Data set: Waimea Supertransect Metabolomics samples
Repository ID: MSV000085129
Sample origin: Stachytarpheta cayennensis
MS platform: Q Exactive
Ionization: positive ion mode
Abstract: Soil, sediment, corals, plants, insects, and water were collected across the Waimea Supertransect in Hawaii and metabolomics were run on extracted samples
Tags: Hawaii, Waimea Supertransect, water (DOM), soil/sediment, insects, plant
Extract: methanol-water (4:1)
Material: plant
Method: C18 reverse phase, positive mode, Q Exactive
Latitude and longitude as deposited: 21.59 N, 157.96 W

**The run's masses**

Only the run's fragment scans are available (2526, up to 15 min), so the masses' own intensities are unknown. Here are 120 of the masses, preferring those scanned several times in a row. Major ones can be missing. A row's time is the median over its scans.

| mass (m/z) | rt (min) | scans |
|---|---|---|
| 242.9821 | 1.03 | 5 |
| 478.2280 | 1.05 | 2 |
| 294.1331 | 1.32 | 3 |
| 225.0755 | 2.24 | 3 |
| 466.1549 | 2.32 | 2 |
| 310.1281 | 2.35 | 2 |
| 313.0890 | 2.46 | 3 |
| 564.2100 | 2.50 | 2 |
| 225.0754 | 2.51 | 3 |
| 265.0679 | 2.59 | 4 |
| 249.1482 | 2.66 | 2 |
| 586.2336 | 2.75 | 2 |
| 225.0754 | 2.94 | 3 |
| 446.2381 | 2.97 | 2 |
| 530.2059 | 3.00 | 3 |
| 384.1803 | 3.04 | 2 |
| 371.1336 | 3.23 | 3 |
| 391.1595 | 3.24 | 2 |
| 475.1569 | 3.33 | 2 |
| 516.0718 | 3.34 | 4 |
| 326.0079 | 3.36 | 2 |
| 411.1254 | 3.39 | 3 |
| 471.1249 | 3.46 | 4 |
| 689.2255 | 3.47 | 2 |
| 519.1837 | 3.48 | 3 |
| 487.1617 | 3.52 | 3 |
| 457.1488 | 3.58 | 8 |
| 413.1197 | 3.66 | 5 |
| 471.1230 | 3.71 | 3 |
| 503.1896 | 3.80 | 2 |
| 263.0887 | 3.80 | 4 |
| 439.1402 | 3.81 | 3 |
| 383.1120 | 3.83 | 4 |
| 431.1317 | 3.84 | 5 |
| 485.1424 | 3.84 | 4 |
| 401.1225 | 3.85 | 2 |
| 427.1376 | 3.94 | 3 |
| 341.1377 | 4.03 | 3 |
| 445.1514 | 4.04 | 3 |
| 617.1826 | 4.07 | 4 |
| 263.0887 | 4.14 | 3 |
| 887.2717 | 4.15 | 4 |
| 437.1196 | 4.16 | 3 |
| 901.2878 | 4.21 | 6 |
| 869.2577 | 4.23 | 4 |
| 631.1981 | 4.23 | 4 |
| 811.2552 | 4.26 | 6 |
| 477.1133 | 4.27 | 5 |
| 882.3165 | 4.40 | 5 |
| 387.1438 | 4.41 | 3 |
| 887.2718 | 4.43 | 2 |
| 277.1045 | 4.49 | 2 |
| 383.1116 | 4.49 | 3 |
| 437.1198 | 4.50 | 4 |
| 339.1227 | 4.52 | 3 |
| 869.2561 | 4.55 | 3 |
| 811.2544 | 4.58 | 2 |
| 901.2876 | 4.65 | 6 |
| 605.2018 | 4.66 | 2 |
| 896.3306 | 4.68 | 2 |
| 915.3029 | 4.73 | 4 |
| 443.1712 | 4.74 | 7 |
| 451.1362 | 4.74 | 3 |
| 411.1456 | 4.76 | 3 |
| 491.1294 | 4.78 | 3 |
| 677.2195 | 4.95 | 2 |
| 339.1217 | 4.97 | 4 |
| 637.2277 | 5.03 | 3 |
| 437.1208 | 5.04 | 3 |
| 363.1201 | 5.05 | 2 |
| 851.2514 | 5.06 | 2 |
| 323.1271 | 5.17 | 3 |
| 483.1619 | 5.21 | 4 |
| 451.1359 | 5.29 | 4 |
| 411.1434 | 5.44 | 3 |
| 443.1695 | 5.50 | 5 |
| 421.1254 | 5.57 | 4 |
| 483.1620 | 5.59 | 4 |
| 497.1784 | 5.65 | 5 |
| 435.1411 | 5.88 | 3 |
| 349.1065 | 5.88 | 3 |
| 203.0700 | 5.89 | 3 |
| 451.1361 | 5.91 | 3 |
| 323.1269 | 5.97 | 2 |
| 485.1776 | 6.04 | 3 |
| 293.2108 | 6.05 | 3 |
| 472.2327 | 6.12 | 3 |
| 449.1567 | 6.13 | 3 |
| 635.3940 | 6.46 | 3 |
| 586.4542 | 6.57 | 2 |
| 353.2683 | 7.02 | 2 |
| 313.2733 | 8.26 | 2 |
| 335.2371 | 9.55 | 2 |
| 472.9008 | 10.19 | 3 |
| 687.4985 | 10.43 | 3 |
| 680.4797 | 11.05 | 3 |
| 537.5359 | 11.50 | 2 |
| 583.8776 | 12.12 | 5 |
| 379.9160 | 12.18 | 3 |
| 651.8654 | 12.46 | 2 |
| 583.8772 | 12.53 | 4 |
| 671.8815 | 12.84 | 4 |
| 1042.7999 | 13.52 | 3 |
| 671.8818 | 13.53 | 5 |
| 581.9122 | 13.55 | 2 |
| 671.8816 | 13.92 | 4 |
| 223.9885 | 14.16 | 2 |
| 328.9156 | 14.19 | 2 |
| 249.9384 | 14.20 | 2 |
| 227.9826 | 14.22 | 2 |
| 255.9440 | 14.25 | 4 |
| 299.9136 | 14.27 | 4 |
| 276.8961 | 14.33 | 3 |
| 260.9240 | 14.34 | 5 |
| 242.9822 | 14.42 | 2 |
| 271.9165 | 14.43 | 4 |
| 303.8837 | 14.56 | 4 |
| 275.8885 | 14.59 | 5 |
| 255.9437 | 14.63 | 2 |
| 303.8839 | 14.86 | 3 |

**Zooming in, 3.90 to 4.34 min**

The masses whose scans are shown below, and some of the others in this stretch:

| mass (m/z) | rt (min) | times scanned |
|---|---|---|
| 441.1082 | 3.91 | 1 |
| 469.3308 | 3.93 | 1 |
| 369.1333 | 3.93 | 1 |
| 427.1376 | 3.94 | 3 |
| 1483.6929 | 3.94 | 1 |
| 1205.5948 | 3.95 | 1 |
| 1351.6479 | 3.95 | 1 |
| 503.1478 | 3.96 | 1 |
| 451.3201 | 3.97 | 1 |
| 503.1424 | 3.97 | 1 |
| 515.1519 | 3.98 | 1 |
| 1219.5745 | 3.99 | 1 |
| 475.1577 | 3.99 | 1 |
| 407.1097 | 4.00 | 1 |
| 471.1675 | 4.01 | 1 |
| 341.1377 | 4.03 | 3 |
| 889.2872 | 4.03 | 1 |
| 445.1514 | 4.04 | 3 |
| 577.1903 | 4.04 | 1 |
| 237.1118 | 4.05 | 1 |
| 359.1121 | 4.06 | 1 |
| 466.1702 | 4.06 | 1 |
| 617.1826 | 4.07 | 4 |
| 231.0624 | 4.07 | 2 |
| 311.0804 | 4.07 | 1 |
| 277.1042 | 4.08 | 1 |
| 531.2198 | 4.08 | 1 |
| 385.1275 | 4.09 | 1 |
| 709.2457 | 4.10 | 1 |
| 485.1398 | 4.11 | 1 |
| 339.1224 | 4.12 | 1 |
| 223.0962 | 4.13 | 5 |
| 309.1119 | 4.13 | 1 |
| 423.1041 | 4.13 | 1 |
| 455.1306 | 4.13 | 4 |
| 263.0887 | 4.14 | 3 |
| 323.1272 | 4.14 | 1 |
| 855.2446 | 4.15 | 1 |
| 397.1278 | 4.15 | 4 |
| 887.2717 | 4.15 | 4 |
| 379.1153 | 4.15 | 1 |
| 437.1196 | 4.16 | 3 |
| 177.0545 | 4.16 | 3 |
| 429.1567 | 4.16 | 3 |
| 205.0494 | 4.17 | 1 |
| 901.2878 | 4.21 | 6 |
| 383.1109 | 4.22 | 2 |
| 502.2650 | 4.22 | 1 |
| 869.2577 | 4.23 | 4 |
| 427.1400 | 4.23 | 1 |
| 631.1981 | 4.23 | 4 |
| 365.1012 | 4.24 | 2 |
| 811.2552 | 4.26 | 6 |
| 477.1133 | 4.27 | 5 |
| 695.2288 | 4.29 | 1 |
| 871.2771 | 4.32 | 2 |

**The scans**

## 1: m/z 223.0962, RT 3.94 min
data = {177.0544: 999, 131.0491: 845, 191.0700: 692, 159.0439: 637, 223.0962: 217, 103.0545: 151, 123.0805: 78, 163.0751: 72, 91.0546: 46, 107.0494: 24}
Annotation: Likely formula C12H14O4 ([M+H]+, ion C12H15O4+).
Chance of each structure for C12H14O4 [M+H]+:
- dimethyl 2-benzylpropanedioate, COC(=O)C(Cc1ccccc1)C(=O)OC, p=6%
- dimethyl 3,3a,6,6a-tetrahydropentalene-1,4-dicarboxylate, COC(=O)C1=CCC2C(C(=O)OC)=CCC12, p=4%
- none of these, p=90%
Annotated peaks:
- m/z 223.0962 precursor
- m/z 191.0700 C11H11O3+ (CH4O lost)
- m/z 177.0544 C10H9O3+ (C2H6O lost)
- m/z 163.0751 C10H11O2+ (C2H4O2 lost)
- m/z 159.0439 C10H7O2+
- m/z 131.0491 C9H7O+ (C3H8O3 lost)
- m/z 123.0805 C8H11O+ (C4H4O3 lost)
- m/z 103.0545 C8H7+ (C4H8O4 lost)
- m/z 91.0546 C7H7+ (C5H8O4 lost)

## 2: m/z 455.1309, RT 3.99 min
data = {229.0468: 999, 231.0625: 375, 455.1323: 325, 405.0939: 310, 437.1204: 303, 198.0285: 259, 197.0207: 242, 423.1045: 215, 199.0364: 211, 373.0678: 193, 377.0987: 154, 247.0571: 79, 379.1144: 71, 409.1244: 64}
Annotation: Ion formula probably C22H24NaO9+.
Annotated peaks:
- m/z 455.1323 precursor
- m/z 437.1204 C22H22NaO8+ (H2O lost)
- m/z 423.1045 C21H20NaO8+ (CH4O lost)
- m/z 247.0571 C11H12NaO5+
- m/z 231.0625 C11H12NaO4+
- m/z 229.0468 C11H10NaO4+
- m/z 199.0364 C10H8NaO3+
- m/z 198.0285 C10H7NaO3+•
- m/z 197.0207 C10H6NaO3+

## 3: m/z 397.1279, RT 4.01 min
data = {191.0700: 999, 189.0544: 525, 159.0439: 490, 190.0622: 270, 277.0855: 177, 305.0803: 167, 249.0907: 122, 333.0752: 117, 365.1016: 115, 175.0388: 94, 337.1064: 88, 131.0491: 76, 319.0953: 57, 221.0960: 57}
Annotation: Ion formula C22H21O7+; adduct and structure open.
Annotated peaks:
- m/z 365.1016 C21H17O6+ (CH4O lost)
- m/z 337.1064 C20H17O5+ (C2H4O2 lost)
- m/z 333.0752 C20H13O5+
- m/z 305.0803 C19H13O4+ (C3H8O3 lost)
- m/z 277.0855 C18H13O3+ (C4H8O4 lost)
- m/z 249.0907 C17H13O2+ (C5H8O5 lost)
- m/z 221.0960 C16H13O+ (C6H8O6 lost)
- m/z 191.0700 C11H11O3+
- m/z 190.0622 C11H10O3+•
- m/z 189.0544 C11H9O3+
- m/z 175.0388 C10H7O3+
- m/z 159.0439 C10H7O2+
- m/z 131.0491 C9H7O+

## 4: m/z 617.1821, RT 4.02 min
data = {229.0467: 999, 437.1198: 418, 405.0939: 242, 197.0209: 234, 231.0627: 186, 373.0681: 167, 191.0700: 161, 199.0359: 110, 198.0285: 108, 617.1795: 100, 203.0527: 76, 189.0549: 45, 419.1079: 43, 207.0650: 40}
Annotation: Likely formula C28H34O14 ([M+Na]+, ion C28H34NaO14+).
Annotated peaks:
- m/z 617.1795 precursor
- m/z 437.1198 C22H22NaO8+ (C6H12O6 lost)
- m/z 405.0939 C21H18NaO7+
- m/z 231.0627 C11H12NaO4+
- m/z 229.0467 C11H10NaO4+
- m/z 203.0527 C6H12NaO6+
- m/z 199.0359 C10H8NaO3+
- m/z 198.0285 C10H7NaO3+•
- m/z 197.0209 C10H6NaO3+
- m/z 191.0700 C11H11O3+
- m/z 189.0549 C11H9O3+

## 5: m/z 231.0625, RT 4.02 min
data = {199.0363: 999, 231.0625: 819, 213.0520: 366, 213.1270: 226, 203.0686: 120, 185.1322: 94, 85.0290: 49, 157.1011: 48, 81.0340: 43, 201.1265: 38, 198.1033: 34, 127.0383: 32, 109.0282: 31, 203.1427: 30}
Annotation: Ion formula probably C11H12NaO4+.
Annotated peaks:
- m/z 231.0625 precursor
- m/z 213.0520 C11H10NaO3+ (H2O lost)
- m/z 203.0686 C10H12NaO3+ (CO lost)
- m/z 199.0363 C10H8NaO3+ (CH4O lost)
- m/z 85.0290 C4H5O2+ (C7H7NaO2 lost)
- m/z 81.0340 C5H5O+ (C6H7NaO3 lost)

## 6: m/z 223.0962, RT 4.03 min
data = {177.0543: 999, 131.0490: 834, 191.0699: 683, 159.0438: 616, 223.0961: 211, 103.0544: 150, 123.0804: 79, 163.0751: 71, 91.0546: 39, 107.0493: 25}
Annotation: Likely formula C12H14O4 ([M+H]+, ion C12H15O4+).
Chance of each structure for C12H14O4 [M+H]+:
- dimethyl 2-benzylpropanedioate, COC(=O)C(Cc1ccccc1)C(=O)OC, p=6%
- dimethyl 3,3a,6,6a-tetrahydropentalene-1,4-dicarboxylate, COC(=O)C1=CCC2C(C(=O)OC)=CCC12, p=4%
- none of these, p=90%
Annotated peaks:
- m/z 223.0961 precursor
- m/z 191.0699 C11H11O3+ (CH4O lost)
- m/z 177.0543 C10H9O3+ (C2H6O lost)
- m/z 163.0751 C10H11O2+ (C2H4O2 lost)
- m/z 159.0438 C10H7O2+
- m/z 131.0490 C9H7O+ (C3H8O3 lost)
- m/z 123.0804 C8H11O+ (C4H4O3 lost)
- m/z 103.0544 C8H7+ (C4H8O4 lost)

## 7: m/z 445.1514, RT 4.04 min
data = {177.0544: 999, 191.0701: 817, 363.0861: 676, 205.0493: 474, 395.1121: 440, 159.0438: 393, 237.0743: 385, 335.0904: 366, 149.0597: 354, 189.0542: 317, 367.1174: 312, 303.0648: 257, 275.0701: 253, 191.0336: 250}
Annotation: No confident match or formula.

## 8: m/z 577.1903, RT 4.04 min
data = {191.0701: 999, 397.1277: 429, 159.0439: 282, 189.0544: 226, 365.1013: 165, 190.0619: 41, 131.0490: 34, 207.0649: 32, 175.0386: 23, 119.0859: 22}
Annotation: Ion formula probably C28H33O13+.
Annotated peaks:
- m/z 397.1277 C22H21O7+ (C6H12O6 lost)
- m/z 365.1013 C21H17O6+
- m/z 191.0701 C11H11O3+
- m/z 189.0544 C11H9O3+
- m/z 159.0439 C10H7O2+

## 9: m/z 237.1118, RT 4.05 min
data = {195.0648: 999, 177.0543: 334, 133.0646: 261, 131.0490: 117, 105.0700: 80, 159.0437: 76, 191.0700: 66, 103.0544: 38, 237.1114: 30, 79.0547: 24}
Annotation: Likely formula C13H16O4 ([M+H]+, ion C13H17O4+).
Annotated peaks:
- m/z 237.1114 precursor
- m/z 195.0648 C10H11O4+ (C3H6 lost)
- m/z 191.0700 C11H11O3+ (C2H6O lost)
- m/z 177.0543 C10H9O3+ (C3H8O lost)
- m/z 159.0437 C10H7O2+
- m/z 133.0646 C9H9O+ (C4H8O3 lost)
- m/z 131.0490 C9H7O+ (C4H10O3 lost)
- m/z 105.0700 C8H9+ (C5H8O4 lost)

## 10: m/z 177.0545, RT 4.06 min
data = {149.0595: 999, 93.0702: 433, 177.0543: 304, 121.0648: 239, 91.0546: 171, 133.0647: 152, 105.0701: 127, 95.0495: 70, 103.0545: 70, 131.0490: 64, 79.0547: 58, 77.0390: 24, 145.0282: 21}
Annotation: Ion formula C10H9O3+; adduct and structure open. Likely class: Benzofurans.
Annotated peaks:
- m/z 177.0543 precursor
- m/z 149.0595 C9H9O2+ (CO lost)
- m/z 133.0647 C9H9O+ (CO2 lost)
- m/z 131.0490 C9H7O+ (CH2O2 lost)
- m/z 121.0648 C8H9O+ (C2O2 lost)
- m/z 105.0701 C8H9+ (C2O3 lost)
- m/z 103.0545 C8H7+ (C2H2O3 lost)
- m/z 95.0495 C6H7O+ (C4H2O2 lost)
- m/z 93.0702 C7H9+ (C3O3 lost)
- m/z 91.0546 C7H7+ (C3H2O3 lost)
- m/z 79.0547 C6H7+ (C4H2O3 lost)

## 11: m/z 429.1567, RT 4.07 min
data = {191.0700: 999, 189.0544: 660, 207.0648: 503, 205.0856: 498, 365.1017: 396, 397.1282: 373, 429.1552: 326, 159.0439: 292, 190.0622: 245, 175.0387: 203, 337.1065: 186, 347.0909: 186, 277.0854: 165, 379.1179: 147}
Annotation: Likely calcium adduct ion: CaC16H34O8Cl+.

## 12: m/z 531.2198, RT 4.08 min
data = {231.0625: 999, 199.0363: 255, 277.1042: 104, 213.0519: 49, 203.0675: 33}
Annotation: Ion formula probably C26H36NaO10+.
Annotated peaks:
- m/z 277.1042 C13H18NaO5+
- m/z 231.0625 C11H12NaO4+
- m/z 213.0519 C11H10NaO3+
- m/z 199.0363 C10H8NaO3+

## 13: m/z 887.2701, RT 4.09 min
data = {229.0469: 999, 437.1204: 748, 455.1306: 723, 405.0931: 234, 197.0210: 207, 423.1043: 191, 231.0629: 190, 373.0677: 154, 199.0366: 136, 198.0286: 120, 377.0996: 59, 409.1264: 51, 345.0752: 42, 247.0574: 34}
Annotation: Ion formula probably C44H48NaO18+.
Annotated peaks:
- m/z 455.1306 C22H24NaO9+
- m/z 437.1204 C22H22NaO8+
- m/z 423.1043 C21H20NaO8+
- m/z 409.1264 C21H22NaO7+
- m/z 377.0996 C20H18NaO6+
- m/z 373.0677 C20H14NaO6+
- m/z 345.0752 C21H13O5+
- m/z 231.0629 C11H12NaO4+
- m/z 229.0469 C11H10NaO4+
- m/z 199.0366 C10H8NaO3+
- m/z 198.0286 C10H7NaO3+•
- m/z 197.0210 C10H6NaO3+

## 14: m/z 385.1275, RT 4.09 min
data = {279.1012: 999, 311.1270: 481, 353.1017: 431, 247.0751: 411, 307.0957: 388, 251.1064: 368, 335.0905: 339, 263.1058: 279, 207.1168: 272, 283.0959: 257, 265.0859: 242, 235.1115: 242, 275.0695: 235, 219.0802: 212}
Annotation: Likely formula C21H20O7 ([M+H]+, ion C21H21O7+).
Chance of each structure for C21H20O7 [M+H]+:
- COC(=O)C12C3=CC=CC1C1(CC(c4ccoc4)OC1=O)C(C)CC2OC3=O, p=22%
- none of these, p=78%
Annotated peaks:
- m/z 353.1017 C20H17O6+ (CH4O lost)
- m/z 283.0959 C17H15O4+ (C4H6O3 lost)
- m/z 279.1012 C18H15O3+ (C3H6O4 lost)
- m/z 265.0859 C17H13O3+ (C4H8O4 lost)
- m/z 251.1064 C17H15O2+ (C4H6O5 lost)
- m/z 247.0751 C17H11O2+ (C4H10O5 lost)
- m/z 235.1115 C17H15O+ (C4H6O6 lost)
- m/z 219.0802 C16H11O+ (C5H10O6 lost)
- m/z 207.1168 C16H15+ (C5H6O7 lost)

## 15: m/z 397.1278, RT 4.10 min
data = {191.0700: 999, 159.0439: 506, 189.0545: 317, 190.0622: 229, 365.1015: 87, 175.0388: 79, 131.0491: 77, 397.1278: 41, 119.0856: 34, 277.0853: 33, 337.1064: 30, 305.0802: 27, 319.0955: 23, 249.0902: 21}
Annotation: Ion formula C22H21O7+; adduct and structure open.
Annotated peaks:
- m/z 397.1278 precursor
- m/z 365.1015 C21H17O6+ (CH4O lost)
- m/z 191.0700 C11H11O3+
- m/z 190.0622 C11H10O3+•
- m/z 189.0545 C11H9O3+
- m/z 175.0388 C10H7O3+
- m/z 159.0439 C10H7O2+
- m/z 131.0491 C9H7O+

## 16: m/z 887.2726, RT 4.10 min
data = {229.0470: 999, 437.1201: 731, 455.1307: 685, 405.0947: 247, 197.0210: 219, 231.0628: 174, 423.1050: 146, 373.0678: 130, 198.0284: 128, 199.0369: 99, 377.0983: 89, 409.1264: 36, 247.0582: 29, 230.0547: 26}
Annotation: Ion formula probably C44H48NaO18+.
Annotated peaks:
- m/z 455.1307 C22H24NaO9+
- m/z 437.1201 C22H22NaO8+
- m/z 423.1050 C21H20NaO8+
- m/z 405.0947 C21H18NaO7+
- m/z 373.0678 C20H14NaO6+
- m/z 231.0628 C11H12NaO4+
- m/z 229.0470 C11H10NaO4+
- m/z 199.0369 C10H8NaO3+
- m/z 198.0284 C10H7NaO3+•
- m/z 197.0210 C10H6NaO3+

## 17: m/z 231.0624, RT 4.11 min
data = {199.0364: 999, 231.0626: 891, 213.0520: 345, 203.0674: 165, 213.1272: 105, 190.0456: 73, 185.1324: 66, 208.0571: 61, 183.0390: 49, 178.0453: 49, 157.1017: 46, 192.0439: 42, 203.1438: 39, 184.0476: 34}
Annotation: Likely formula C11H12O4 ([M+Na]+, ion C11H12NaO4+). A better scan would help confirm this.
Annotated peaks:
- m/z 231.0626 precursor
- m/z 213.0520 C11H10NaO3+ (H2O lost)
- m/z 203.0674 C10H12NaO3+ (CO lost)
- m/z 199.0364 C10H8NaO3+ (CH4O lost)

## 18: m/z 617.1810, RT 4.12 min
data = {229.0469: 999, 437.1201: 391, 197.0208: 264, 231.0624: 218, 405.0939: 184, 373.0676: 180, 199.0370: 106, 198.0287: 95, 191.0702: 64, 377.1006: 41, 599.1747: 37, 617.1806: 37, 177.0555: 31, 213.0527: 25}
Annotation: Likely formula C28H34O14 ([M+Na]+, ion C28H34NaO14+).
Annotated peaks:
- m/z 617.1806 precursor
- m/z 437.1201 C22H22NaO8+ (C6H12O6 lost)
- m/z 405.0939 C21H18NaO7+
- m/z 377.1006 C20H18NaO6+
- m/z 231.0624 C11H12NaO4+
- m/z 229.0469 C11H10NaO4+
- m/z 199.0370 C10H8NaO3+
- m/z 197.0208 C10H6NaO3+
- m/z 191.0702 C11H11O3+

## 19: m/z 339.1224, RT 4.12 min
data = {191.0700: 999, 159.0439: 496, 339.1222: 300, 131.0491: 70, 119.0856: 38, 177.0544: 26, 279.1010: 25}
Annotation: Ion formula C20H19O5+; adduct and structure open.
Annotated peaks:
- m/z 339.1222 precursor
- m/z 191.0700 C11H11O3+ (C9H8O2 lost)
- m/z 159.0439 C10H7O2+ (C10H12O3 lost)
- m/z 131.0491 C9H7O+

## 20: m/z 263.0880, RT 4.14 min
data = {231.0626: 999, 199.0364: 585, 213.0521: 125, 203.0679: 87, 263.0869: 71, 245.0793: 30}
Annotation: Ranked ion formulas (unconfirmed): C10H19N2O2S2+, score 0.80. Under C10H19N2O2S2+: fragments: 231.0626 C9H15N2OS2+, 213.0521 C9H13N2S2+, 203.0679 C8H15N2S2+, 199.0364 C8H11N2S2+. Neutral losses: CH4O to 231.0626.

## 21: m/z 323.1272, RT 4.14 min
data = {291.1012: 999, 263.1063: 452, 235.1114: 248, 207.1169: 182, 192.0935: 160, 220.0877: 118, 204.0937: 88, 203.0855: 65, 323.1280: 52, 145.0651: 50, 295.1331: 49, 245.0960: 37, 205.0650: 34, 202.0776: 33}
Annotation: Ion formula C20H19O4+; adduct and structure open.
Annotated peaks:
- m/z 323.1280 precursor
- m/z 295.1331 C19H19O3+ (CO lost)
- m/z 291.1012 C19H15O3+ (CH4O lost)
- m/z 263.1063 C18H15O2+ (C2H4O2 lost)
- m/z 235.1114 C17H15O+ (C3H4O3 lost)
- m/z 220.0877 C16H12O+•
- m/z 207.1169 C16H15+ (C4H4O4 lost)
- m/z 203.0855 C16H11+ (C4H8O4 lost)
- m/z 192.0935 C15H12+•
- m/z 145.0651 C10H9O+ (C10H10O3 lost)

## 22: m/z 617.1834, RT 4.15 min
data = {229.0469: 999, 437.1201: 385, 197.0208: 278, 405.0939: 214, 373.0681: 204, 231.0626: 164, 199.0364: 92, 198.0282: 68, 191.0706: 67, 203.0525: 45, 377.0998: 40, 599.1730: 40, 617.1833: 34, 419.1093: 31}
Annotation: Likely formula C28H34O14 ([M+Na]+, ion C28H34NaO14+).
Annotated peaks:
- m/z 617.1833 precursor
- m/z 437.1201 C22H22NaO8+ (C6H12O6 lost)
- m/z 405.0939 C21H18NaO7+
- m/z 377.0998 C20H18NaO6+
- m/z 231.0626 C11H12NaO4+
- m/z 229.0469 C11H10NaO4+
- m/z 203.0525 C6H12NaO6+
- m/z 199.0364 C10H8NaO3+
- m/z 197.0208 C10H6NaO3+
- m/z 191.0706 C11H11O3+

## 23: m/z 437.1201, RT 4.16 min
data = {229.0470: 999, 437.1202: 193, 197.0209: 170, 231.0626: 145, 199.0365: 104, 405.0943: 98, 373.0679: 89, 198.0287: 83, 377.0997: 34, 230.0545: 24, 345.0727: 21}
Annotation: Likely formula C22H22O8 ([M+Na]+, ion C22H22NaO8+).
Annotated peaks:
- m/z 437.1202 precursor
- m/z 405.0943 C21H18NaO7+ (CH4O lost)
- m/z 231.0626 C11H12NaO4+
- m/z 229.0470 C11H10NaO4+
- m/z 199.0365 C10H8NaO3+
- m/z 197.0209 C10H6NaO3+

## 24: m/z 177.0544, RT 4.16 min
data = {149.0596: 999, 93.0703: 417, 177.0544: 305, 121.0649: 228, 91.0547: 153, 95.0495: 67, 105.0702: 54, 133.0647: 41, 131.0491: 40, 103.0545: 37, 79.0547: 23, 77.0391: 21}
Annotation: Ion formula C10H9O3+; adduct and structure open. Likely class: Benzofurans.
Annotated peaks:
- m/z 177.0544 precursor
- m/z 149.0596 C9H9O2+ (CO lost)
- m/z 133.0647 C9H9O+ (CO2 lost)
- m/z 131.0491 C9H7O+ (CH2O2 lost)
- m/z 121.0649 C8H9O+ (C2O2 lost)
- m/z 105.0702 C8H9+ (C2O3 lost)
- m/z 95.0495 C6H7O+ (C4H2O2 lost)
- m/z 93.0703 C7H9+ (C3O3 lost)
- m/z 91.0547 C7H7+ (C3H2O3 lost)

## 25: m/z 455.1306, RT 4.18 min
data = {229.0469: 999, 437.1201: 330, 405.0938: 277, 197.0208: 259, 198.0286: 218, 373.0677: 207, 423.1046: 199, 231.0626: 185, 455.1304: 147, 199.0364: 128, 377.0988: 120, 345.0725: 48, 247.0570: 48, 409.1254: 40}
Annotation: Ion formula probably C22H24NaO9+.
Annotated peaks:
- m/z 455.1304 precursor
- m/z 437.1201 C22H22NaO8+ (H2O lost)
- m/z 423.1046 C21H20NaO8+ (CH4O lost)
- m/z 377.0988 C20H18NaO6+ (C2H6O3 lost)
- m/z 247.0570 C11H12NaO5+
- m/z 231.0626 C11H12NaO4+
- m/z 229.0469 C11H10NaO4+
- m/z 199.0364 C10H8NaO3+
- m/z 198.0286 C10H7NaO3+•
- m/z 197.0208 C10H6NaO3+

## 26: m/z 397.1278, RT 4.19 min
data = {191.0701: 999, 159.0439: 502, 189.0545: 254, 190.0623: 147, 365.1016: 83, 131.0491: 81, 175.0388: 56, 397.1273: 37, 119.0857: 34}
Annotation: Ion formula C22H21O7+; adduct and structure open.
Annotated peaks:
- m/z 397.1273 precursor
- m/z 365.1016 C21H17O6+ (CH4O lost)
- m/z 191.0701 C11H11O3+
- m/z 190.0623 C11H10O3+•
- m/z 189.0545 C11H9O3+
- m/z 175.0388 C10H7O3+
- m/z 159.0439 C10H7O2+
- m/z 131.0491 C9H7O+

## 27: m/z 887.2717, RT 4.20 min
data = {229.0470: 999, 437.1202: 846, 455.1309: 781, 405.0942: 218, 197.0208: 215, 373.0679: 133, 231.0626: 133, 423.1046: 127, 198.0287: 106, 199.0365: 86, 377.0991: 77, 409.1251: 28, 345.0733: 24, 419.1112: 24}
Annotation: Ion formula probably C44H48NaO18+.
Annotated peaks:
- m/z 455.1309 C22H24NaO9+
- m/z 437.1202 C22H22NaO8+
- m/z 423.1046 C21H20NaO8+
- m/z 405.0942 C21H18NaO7+
- m/z 377.0991 C20H18NaO6+
- m/z 373.0679 C20H14NaO6+
- m/z 231.0626 C11H12NaO4+
- m/z 229.0470 C11H10NaO4+
- m/z 199.0365 C10H8NaO3+
- m/z 198.0287 C10H7NaO3+•
- m/z 197.0208 C10H6NaO3+

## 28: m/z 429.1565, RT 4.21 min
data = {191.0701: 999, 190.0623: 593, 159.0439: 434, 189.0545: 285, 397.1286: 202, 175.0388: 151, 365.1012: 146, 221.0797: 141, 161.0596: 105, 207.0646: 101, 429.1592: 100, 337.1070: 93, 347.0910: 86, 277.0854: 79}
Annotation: Likely calcium adduct ion: CaC16H34O8Cl+.

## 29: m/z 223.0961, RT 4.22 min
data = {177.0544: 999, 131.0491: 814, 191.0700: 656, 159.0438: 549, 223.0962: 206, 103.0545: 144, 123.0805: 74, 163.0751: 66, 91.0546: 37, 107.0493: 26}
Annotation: Likely formula C12H14O4 ([M+H]+, ion C12H15O4+).
Chance of each structure for C12H14O4 [M+H]+:
- dimethyl 2-benzylpropanedioate, COC(=O)C(Cc1ccccc1)C(=O)OC, p=6%
- dimethyl 3,3a,6,6a-tetrahydropentalene-1,4-dicarboxylate, COC(=O)C1=CCC2C(C(=O)OC)=CCC12, p=4%
- none of these, p=90%
Annotated peaks:
- m/z 223.0962 precursor
- m/z 191.0700 C11H11O3+ (CH4O lost)
- m/z 177.0544 C10H9O3+ (C2H6O lost)
- m/z 163.0751 C10H11O2+ (C2H4O2 lost)
- m/z 159.0438 C10H7O2+
- m/z 131.0491 C9H7O+ (C3H8O3 lost)
- m/z 123.0805 C8H11O+ (C4H4O3 lost)
- m/z 103.0545 C8H7+ (C4H8O4 lost)

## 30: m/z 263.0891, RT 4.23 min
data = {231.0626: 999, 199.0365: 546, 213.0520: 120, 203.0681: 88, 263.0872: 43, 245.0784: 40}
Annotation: Ranked ion formulas (unconfirmed): C12H16NaO5+, score 0.28; C9H20KO6+, score 0.28. Neutral losses: CH4O to 231.0626.

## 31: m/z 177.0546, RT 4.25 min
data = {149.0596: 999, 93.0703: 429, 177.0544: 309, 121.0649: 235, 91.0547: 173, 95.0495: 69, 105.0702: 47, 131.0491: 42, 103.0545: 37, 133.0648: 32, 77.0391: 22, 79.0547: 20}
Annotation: Ion formula C10H9O3+; adduct and structure open. Likely class: Benzofurans.
Annotated peaks:
- m/z 177.0544 precursor
- m/z 149.0596 C9H9O2+ (CO lost)
- m/z 131.0491 C9H7O+ (CH2O2 lost)
- m/z 121.0649 C8H9O+ (C2O2 lost)
- m/z 105.0702 C8H9+ (C2O3 lost)
- m/z 95.0495 C6H7O+ (C4H2O2 lost)
- m/z 93.0703 C7H9+ (C3O3 lost)
- m/z 91.0547 C7H7+ (C3H2O3 lost)

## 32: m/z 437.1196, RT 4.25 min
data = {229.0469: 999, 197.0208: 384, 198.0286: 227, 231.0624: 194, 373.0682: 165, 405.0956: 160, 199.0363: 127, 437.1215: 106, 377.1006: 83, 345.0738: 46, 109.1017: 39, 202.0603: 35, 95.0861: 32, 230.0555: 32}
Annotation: Likely formula C22H22O8 ([M+Na]+, ion C22H22NaO8+).
Annotated peaks:
- m/z 437.1215 precursor
- m/z 405.0956 C21H18NaO7+ (CH4O lost)
- m/z 377.1006 C20H18NaO6+ (C2H4O2 lost)
- m/z 345.0738 C19H14NaO5+ (C3H8O3 lost)
- m/z 231.0624 C11H12NaO4+
- m/z 229.0469 C11H10NaO4+
- m/z 199.0363 C10H8NaO3+
- m/z 198.0286 C10H7NaO3+•
- m/z 197.0208 C10H6NaO3+

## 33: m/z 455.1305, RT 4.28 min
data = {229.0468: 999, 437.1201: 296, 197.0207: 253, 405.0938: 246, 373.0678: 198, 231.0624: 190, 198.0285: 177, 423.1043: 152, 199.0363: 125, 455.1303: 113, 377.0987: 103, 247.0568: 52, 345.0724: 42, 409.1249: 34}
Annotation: Ion formula probably C22H24NaO9+.
Annotated peaks:
- m/z 455.1303 precursor
- m/z 437.1201 C22H22NaO8+ (H2O lost)
- m/z 423.1043 C21H20NaO8+ (CH4O lost)
- m/z 231.0624 C11H12NaO4+
- m/z 229.0468 C11H10NaO4+
- m/z 199.0363 C10H8NaO3+
- m/z 198.0285 C10H7NaO3+•
- m/z 197.0207 C10H6NaO3+

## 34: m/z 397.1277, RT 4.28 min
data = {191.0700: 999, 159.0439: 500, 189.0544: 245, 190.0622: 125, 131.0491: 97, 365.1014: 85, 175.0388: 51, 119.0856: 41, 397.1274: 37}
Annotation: Ion formula C22H21O7+; adduct and structure open.
Annotated peaks:
- m/z 397.1274 precursor
- m/z 365.1014 C21H17O6+ (CH4O lost)
- m/z 191.0700 C11H11O3+
- m/z 190.0622 C11H10O3+•
- m/z 189.0544 C11H9O3+
- m/z 175.0388 C10H7O3+
- m/z 159.0439 C10H7O2+
- m/z 131.0491 C9H7O+
- m/z 119.0856 C9H11+

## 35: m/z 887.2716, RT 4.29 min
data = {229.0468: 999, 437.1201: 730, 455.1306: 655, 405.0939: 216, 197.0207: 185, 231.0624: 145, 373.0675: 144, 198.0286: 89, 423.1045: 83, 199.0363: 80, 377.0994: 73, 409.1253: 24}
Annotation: Ion formula probably C44H48NaO18+.
Annotated peaks:
- m/z 455.1306 C22H24NaO9+
- m/z 437.1201 C22H22NaO8+
- m/z 423.1045 C21H20NaO8+
- m/z 405.0939 C21H18NaO7+
- m/z 377.0994 C20H18NaO6+
- m/z 373.0675 C20H14NaO6+
- m/z 231.0624 C11H12NaO4+
- m/z 229.0468 C11H10NaO4+
- m/z 199.0363 C10H8NaO3+
- m/z 197.0207 C10H6NaO3+

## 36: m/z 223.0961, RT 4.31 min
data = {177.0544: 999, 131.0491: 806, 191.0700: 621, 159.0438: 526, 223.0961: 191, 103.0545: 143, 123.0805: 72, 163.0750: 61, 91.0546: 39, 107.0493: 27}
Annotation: Ion formula C12H15O4+; adduct and structure open.
Annotated peaks:
- m/z 223.0961 precursor
- m/z 191.0700 C11H11O3+ (CH4O lost)
- m/z 177.0544 C10H9O3+ (C2H6O lost)
- m/z 163.0750 C10H11O2+ (C2H4O2 lost)
- m/z 159.0438 C10H7O2+
- m/z 131.0491 C9H7O+ (C3H8O3 lost)
- m/z 123.0805 C8H11O+ (C4H4O3 lost)
- m/z 103.0545 C8H7+ (C4H8O4 lost)

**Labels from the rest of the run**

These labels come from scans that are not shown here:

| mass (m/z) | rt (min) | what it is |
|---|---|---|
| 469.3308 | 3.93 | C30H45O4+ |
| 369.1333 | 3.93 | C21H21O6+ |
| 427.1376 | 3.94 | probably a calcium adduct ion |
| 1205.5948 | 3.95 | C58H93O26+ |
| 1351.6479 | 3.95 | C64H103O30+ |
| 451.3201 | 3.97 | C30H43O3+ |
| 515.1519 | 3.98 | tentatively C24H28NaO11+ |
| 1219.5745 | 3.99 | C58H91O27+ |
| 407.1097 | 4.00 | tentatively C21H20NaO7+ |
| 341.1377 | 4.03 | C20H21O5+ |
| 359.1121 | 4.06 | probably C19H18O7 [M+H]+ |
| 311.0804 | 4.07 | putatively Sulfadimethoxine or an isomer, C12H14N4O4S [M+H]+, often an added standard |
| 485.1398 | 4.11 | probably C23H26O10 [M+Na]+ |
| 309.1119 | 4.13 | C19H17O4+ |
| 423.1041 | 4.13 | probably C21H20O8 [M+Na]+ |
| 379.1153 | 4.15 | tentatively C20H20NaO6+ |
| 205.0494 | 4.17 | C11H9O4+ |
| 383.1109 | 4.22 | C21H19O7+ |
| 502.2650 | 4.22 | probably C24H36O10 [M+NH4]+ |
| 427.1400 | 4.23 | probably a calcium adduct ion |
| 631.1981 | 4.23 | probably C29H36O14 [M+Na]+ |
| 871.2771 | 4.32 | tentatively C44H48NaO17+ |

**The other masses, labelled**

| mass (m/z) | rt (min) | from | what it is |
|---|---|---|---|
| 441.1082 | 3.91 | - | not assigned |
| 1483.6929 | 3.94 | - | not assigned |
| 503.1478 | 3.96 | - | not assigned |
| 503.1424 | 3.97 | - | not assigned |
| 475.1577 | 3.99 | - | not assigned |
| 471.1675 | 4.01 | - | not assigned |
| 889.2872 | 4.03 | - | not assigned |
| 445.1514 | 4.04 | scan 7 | not assigned |
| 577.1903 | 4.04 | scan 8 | tentatively C28H33O13+ |
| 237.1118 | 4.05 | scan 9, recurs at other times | probably C13H16O4 [M+H]+ (perhaps background, or a peak's tail) |
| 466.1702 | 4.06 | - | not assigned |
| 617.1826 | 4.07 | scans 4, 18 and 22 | probably C28H34O14 [M+Na]+ |
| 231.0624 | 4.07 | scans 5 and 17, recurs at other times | probably C11H12O4 [M+Na]+ (perhaps background, or a peak's tail) |
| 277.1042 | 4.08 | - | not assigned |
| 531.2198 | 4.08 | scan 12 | tentatively C26H36NaO10+ |
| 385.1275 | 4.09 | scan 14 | probably C21H20O7 [M+H]+ |
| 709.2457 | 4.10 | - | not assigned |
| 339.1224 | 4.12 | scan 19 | C20H19O5+ |
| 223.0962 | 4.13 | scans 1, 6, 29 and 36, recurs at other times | probably C12H14O4 [M+H]+ (perhaps background, or a peak's tail) |
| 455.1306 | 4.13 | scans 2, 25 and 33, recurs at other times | tentatively C22H24NaO9+ (perhaps background, or a peak's tail) |
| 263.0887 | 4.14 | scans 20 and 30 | not assigned |
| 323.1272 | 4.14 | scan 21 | C20H19O4+ |
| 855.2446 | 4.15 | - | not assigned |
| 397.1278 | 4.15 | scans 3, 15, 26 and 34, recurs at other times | C22H21O7+ (perhaps background, or a peak's tail) |
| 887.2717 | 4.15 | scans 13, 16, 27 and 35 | tentatively C44H48NaO18+ |
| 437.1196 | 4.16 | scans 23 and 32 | probably C22H22O8 [M+Na]+ |
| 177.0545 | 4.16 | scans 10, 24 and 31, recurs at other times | C10H9O3+ (perhaps background, or a peak's tail) |
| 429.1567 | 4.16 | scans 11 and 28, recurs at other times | probably a calcium adduct ion (perhaps background, or a peak's tail) |
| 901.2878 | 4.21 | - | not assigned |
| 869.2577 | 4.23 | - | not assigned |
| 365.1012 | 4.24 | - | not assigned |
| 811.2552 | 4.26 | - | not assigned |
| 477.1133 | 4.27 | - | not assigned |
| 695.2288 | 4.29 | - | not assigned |